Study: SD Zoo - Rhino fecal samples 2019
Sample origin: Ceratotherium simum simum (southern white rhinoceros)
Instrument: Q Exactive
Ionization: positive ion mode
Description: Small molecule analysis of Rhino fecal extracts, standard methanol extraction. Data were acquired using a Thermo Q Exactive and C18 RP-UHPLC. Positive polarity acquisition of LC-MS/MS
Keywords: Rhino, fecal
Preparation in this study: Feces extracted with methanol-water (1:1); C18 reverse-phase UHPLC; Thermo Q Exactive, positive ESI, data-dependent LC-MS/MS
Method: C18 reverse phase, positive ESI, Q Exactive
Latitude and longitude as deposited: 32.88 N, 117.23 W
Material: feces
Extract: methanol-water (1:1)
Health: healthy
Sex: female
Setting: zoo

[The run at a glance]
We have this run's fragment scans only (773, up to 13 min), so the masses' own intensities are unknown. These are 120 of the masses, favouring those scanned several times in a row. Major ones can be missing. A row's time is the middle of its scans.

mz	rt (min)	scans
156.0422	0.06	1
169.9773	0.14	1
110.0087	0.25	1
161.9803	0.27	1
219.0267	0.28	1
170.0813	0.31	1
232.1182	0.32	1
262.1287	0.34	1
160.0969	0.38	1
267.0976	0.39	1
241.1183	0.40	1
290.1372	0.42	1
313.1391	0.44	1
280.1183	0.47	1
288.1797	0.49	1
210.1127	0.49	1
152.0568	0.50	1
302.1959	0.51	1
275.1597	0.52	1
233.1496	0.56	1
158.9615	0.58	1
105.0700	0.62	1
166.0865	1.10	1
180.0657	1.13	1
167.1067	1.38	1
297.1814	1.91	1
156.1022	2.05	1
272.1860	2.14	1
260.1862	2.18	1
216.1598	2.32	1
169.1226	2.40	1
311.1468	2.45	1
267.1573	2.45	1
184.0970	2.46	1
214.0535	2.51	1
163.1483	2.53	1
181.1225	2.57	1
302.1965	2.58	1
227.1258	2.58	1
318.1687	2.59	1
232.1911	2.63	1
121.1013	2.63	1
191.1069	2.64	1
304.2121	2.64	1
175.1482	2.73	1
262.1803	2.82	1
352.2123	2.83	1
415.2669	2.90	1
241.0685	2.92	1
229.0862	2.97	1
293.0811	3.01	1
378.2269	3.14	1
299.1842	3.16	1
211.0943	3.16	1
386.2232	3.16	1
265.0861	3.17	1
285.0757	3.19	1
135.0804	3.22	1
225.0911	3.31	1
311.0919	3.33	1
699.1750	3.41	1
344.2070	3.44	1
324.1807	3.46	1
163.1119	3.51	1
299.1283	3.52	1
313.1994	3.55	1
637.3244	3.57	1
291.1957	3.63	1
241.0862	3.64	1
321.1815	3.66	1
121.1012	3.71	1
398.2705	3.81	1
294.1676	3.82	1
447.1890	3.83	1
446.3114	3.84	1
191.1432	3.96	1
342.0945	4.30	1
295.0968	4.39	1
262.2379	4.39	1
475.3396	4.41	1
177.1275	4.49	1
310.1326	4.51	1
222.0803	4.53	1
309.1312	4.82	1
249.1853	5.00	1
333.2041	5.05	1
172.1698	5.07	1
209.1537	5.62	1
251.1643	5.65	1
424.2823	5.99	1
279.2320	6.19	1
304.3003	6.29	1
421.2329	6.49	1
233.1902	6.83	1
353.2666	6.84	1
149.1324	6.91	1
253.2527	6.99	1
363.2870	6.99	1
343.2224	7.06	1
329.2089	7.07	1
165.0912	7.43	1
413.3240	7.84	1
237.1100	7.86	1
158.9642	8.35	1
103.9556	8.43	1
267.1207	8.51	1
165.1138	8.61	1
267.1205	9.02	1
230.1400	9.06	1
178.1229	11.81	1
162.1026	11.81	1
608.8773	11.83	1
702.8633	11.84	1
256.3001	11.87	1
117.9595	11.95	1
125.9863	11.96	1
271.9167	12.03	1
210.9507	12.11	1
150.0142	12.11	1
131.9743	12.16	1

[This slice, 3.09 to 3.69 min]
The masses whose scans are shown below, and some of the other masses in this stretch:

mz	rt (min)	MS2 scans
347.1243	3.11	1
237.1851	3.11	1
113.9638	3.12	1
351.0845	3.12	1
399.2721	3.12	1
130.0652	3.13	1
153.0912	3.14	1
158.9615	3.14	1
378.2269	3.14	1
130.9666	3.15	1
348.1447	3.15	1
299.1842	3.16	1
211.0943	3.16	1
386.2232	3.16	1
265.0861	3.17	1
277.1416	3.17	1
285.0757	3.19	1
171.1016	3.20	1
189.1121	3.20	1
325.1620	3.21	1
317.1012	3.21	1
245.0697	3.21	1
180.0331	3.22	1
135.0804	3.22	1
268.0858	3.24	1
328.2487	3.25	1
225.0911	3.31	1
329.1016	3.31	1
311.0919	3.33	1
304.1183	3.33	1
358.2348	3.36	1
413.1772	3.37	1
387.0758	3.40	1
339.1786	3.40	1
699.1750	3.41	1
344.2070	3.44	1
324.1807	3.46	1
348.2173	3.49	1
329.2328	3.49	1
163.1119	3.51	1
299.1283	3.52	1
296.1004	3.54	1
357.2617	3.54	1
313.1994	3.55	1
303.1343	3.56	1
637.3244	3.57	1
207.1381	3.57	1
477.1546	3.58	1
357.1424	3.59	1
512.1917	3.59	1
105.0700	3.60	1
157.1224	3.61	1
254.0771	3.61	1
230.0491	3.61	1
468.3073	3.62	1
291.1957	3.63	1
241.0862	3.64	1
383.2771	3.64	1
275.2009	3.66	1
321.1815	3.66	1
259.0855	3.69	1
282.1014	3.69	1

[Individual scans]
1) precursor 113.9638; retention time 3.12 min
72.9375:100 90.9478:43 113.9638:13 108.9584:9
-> Probably not a sample metabolite as such: iron adduct ion, FeC2H4NO+. Confidence 0.97.

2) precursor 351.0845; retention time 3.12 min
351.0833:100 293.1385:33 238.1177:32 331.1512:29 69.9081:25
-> Best ion formula, uncertain: C18H16NaO6+. A better scan would help confirm this.

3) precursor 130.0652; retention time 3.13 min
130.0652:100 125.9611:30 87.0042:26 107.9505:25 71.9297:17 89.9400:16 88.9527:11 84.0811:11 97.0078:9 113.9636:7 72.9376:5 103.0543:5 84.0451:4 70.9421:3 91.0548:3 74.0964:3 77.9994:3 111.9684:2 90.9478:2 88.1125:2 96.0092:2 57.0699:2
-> Mass differences fit HCN to 103.0543. Best ion formula, uncertain: C9H8N+. Some main peaks are unassigned, so the spectrum may be mixed.

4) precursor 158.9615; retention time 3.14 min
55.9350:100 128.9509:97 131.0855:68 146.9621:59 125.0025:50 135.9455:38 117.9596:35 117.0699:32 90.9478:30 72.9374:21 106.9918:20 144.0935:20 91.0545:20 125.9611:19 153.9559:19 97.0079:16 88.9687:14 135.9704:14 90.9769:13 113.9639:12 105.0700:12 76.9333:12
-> Likely salt cluster ion. Confidence 0.80.

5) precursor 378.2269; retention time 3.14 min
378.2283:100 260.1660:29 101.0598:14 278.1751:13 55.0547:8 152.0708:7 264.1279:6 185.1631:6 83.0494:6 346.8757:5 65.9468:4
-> Best ion formula, uncertain: C21H32NO5+. A better scan would help confirm this.

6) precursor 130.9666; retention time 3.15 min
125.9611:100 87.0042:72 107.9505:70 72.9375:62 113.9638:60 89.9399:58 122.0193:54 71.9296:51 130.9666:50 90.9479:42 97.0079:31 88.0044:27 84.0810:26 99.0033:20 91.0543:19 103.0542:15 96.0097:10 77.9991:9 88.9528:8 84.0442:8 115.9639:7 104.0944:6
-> Probably not a sample metabolite as such: iron adduct ion, FeC2H5NO2+. Confidence 0.97.

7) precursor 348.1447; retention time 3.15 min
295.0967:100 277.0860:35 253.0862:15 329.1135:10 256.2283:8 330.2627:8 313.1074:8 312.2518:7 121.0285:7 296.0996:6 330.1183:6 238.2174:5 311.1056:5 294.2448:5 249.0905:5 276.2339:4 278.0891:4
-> Ion C18H22NO6+, likely [M+NH4]+ of C18H18O6; structure open. Confidence 0.86.
Chance of each structure for C18H18O6 [M+NH4]+:
- O=C(O)CCc1ccc(O)c(-c2cc(CCC(=O)O)ccc2O)c1, p=0.12
- not listed, p=0.88

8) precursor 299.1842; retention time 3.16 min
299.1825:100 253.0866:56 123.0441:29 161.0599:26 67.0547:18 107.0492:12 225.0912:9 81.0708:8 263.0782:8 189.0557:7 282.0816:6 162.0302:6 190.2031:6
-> Low-mass fragments fit 123.0441 C7H7O2+, 107.0492 C7H7O+, 67.0547 C5H7+. Formula: undetermined. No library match.

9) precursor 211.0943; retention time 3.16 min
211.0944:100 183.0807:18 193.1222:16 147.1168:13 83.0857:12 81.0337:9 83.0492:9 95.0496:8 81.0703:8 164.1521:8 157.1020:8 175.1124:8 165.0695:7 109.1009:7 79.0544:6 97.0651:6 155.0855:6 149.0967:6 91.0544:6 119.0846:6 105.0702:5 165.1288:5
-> Ion C9H16NaO4+, likely [M+Na]+ of C9H16O4; structure open. Confidence 0.72.
Chance of each structure for C9H16O4 [M+Na]+:
- Azelaic acid, O=C(O)CCCCCCCC(=O)O, p=0.08
- Suberic acid monomethyl ester, COC(=O)CCCCCCC(=O)O, p=0.04
- not listed, p=0.88

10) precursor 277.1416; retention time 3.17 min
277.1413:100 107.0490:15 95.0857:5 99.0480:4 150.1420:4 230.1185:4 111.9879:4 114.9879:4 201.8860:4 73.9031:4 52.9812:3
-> Best ion formula, uncertain: C14H22NaO4+. Another ion of the same compound would help confirm this.

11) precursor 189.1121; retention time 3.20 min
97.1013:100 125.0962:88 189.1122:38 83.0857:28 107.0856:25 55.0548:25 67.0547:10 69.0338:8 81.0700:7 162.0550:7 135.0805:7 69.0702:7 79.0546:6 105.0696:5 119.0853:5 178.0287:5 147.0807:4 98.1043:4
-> Appears at about the same time as scan 9, and the two masses fit one molecule, C9H16O4, as [M+Na]+ there and [M+H]+ here. Level 2: Azelaic acid | C9H16O4 | [M+H]+ | O=C(O)CCCCCCCC(=O)O Lipid shorthand: FA 9:1;O2.

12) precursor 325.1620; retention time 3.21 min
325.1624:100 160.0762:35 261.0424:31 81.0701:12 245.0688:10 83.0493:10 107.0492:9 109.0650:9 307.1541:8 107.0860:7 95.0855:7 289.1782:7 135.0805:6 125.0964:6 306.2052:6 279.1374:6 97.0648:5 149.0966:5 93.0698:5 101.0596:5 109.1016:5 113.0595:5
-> Best ion formula, uncertain: C15H26NaO6+. A better scan would help confirm this.

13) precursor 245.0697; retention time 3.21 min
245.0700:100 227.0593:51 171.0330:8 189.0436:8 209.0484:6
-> Likely metal adduct ion. Confidence 0.92.

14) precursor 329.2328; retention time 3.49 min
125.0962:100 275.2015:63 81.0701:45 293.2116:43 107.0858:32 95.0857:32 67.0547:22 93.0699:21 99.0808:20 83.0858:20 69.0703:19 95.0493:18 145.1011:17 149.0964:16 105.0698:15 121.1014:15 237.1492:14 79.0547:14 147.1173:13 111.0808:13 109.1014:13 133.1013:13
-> Ion formula C18H33O5+; adduct and structure open. Confidence 1.00.

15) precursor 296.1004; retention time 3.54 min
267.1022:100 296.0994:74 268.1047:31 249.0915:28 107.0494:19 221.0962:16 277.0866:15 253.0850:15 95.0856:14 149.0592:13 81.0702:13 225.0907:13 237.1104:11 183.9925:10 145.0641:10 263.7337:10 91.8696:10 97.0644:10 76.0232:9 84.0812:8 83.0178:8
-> Best ion formula, uncertain: C18H15O4+. What was isolated is the M+1 isotope of that ion. Confidence 0.85.

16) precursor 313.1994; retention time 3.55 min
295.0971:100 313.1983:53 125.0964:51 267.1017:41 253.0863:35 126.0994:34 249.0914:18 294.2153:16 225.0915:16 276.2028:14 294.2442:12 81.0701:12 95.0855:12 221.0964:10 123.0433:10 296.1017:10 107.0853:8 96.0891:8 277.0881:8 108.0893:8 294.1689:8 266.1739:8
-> Low-mass fragments fit 125.0964 C8H13O+, 107.0853 C8H11+, 95.0855 C7H11+, 81.0701 C6H9+. Formula: undetermined. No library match.

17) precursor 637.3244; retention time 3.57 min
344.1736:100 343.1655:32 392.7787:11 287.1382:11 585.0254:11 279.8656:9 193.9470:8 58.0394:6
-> Best ion formula, uncertain: C34H45N4O8+. Another ion of the same compound would help confirm this. Confidence 0.75.

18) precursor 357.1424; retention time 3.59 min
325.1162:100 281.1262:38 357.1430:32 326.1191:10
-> Mass differences fit CH4O to 325.1162. Ion C17H22N2NaO5+, likely [M+Na]+ of C17H22N2O5; structure open. Confidence 0.80. Likely class: Carboxylic acids and derivatives.

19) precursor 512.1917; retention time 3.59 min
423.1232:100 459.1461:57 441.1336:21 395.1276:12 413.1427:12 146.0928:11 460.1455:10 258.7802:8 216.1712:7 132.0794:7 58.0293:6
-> Low-mass fragments fit 146.0928 C5H12N3O2+, 58.0293 C2H4NO+. Formula: undetermined. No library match.

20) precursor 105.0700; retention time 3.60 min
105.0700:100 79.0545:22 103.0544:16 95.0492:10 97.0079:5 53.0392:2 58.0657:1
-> Ion formula C8H9+; adduct and structure open.

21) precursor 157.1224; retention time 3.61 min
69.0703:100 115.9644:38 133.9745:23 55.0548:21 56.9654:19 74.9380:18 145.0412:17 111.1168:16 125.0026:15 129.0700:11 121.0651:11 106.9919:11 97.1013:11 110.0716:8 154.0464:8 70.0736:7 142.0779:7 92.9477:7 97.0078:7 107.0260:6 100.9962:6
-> Mass differences fit CH2O2 to 111.1168, C2H4O2 to 97.1013. Ion C9H17O2+, likely [M+H]+ of C9H16O2; structure open.

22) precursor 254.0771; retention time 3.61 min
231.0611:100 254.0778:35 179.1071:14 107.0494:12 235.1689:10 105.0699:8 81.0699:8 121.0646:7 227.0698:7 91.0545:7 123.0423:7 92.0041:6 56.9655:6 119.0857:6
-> Low-mass fragments fit 121.0646 C8H9O+, 107.0494 C7H7O+, 105.0699 C8H9+, 91.0545 C7H7+, 81.0699 C6H9+. Formula: undetermined. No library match.

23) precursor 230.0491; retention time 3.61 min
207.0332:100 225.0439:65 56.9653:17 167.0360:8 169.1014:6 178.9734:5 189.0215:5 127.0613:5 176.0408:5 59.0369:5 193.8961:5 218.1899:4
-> Likely siloxane background ion. Confidence 0.95.

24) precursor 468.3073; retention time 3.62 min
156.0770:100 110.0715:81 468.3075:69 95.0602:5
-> Ion formula C24H42N3O6+; adduct and structure open. Confidence 1.00.

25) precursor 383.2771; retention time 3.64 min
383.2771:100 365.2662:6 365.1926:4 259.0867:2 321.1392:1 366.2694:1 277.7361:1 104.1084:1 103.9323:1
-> Mass differences fit H2O to 365.2662. Best ion formula, uncertain: C20H40NaO5+. A better scan would help confirm this.

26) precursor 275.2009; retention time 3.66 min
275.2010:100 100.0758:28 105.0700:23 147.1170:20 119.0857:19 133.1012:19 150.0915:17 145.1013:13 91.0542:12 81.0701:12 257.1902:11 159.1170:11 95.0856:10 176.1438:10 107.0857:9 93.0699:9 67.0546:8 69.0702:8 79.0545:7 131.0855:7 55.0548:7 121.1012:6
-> Mass differences fit H2O to 257.1902. Ion formula C18H27O2+; adduct and structure open. Confidence 1.00.

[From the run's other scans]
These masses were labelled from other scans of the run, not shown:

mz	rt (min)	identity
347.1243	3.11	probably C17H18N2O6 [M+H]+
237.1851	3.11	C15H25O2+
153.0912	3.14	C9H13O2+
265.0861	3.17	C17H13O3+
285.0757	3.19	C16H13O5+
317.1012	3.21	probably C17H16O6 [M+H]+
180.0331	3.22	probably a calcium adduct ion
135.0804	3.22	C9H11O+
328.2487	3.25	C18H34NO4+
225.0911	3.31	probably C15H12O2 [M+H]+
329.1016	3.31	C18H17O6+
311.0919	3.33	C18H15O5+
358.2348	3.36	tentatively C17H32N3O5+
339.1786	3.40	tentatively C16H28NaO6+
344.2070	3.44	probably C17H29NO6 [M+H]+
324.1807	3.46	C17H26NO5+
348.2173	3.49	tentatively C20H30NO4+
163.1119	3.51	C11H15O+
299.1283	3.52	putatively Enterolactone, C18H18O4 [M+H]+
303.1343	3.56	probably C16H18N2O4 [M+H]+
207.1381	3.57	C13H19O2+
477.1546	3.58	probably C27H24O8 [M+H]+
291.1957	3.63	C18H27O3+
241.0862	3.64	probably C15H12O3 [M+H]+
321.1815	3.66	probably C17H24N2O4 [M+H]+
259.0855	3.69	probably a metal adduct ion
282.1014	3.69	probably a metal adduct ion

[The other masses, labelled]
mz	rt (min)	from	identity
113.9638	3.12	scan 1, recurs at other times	probably an iron adduct ion (perhaps background, or a peak's tail)
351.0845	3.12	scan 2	tentatively C18H16NaO6+
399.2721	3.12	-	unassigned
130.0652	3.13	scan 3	tentatively C9H8N+ (the spectrum may be mixed)
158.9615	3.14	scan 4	probably a salt cluster ion
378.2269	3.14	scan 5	tentatively C21H32NO5+
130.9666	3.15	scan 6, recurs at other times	probably an iron adduct ion (perhaps background, or a peak's tail)
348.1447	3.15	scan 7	probably C18H18O6 [M+NH4]+
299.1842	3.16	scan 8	unassigned
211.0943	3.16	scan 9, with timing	probably [M+Na]+ of the molecule that gives 189.1121 (putatively Azelaic acid)
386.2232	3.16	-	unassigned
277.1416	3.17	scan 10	tentatively C14H22NaO4+
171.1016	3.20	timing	probably [M+H-H2O]+ of the molecule that gives 189.1121 (putatively Azelaic acid)
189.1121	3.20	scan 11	putatively Azelaic acid, C9H16O4 [M+H]+
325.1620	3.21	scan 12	tentatively C15H26NaO6+
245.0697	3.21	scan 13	probably a metal adduct ion
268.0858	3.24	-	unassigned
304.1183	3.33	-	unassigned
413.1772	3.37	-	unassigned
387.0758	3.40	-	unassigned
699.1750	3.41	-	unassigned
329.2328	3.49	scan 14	C18H33O5+
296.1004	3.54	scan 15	perhaps an isotope peak of C18H15O4+
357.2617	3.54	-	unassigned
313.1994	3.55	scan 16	unassigned
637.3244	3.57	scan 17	tentatively C34H45N4O8+
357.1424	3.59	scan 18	probably C17H22N2O5 [M+Na]+
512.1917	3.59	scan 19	unassigned
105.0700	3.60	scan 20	probably C8H9+
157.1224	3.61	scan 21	probably C9H16O2 [M+H]+
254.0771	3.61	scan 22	unassigned
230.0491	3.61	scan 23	probably a siloxane background ion
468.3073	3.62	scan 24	C24H42N3O6+
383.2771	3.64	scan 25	tentatively C20H40NaO5+
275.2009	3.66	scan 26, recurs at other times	C18H27O2+ (perhaps background, or a peak's tail)

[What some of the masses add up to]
- At 3.20 min, 3 masses probably come from one molecule, putatively Azelaic acid (C9H16O4): 189.1121 [M+H]+, 211.0943 [M+Na]+ and 171.1016 [M+H-H2O]+.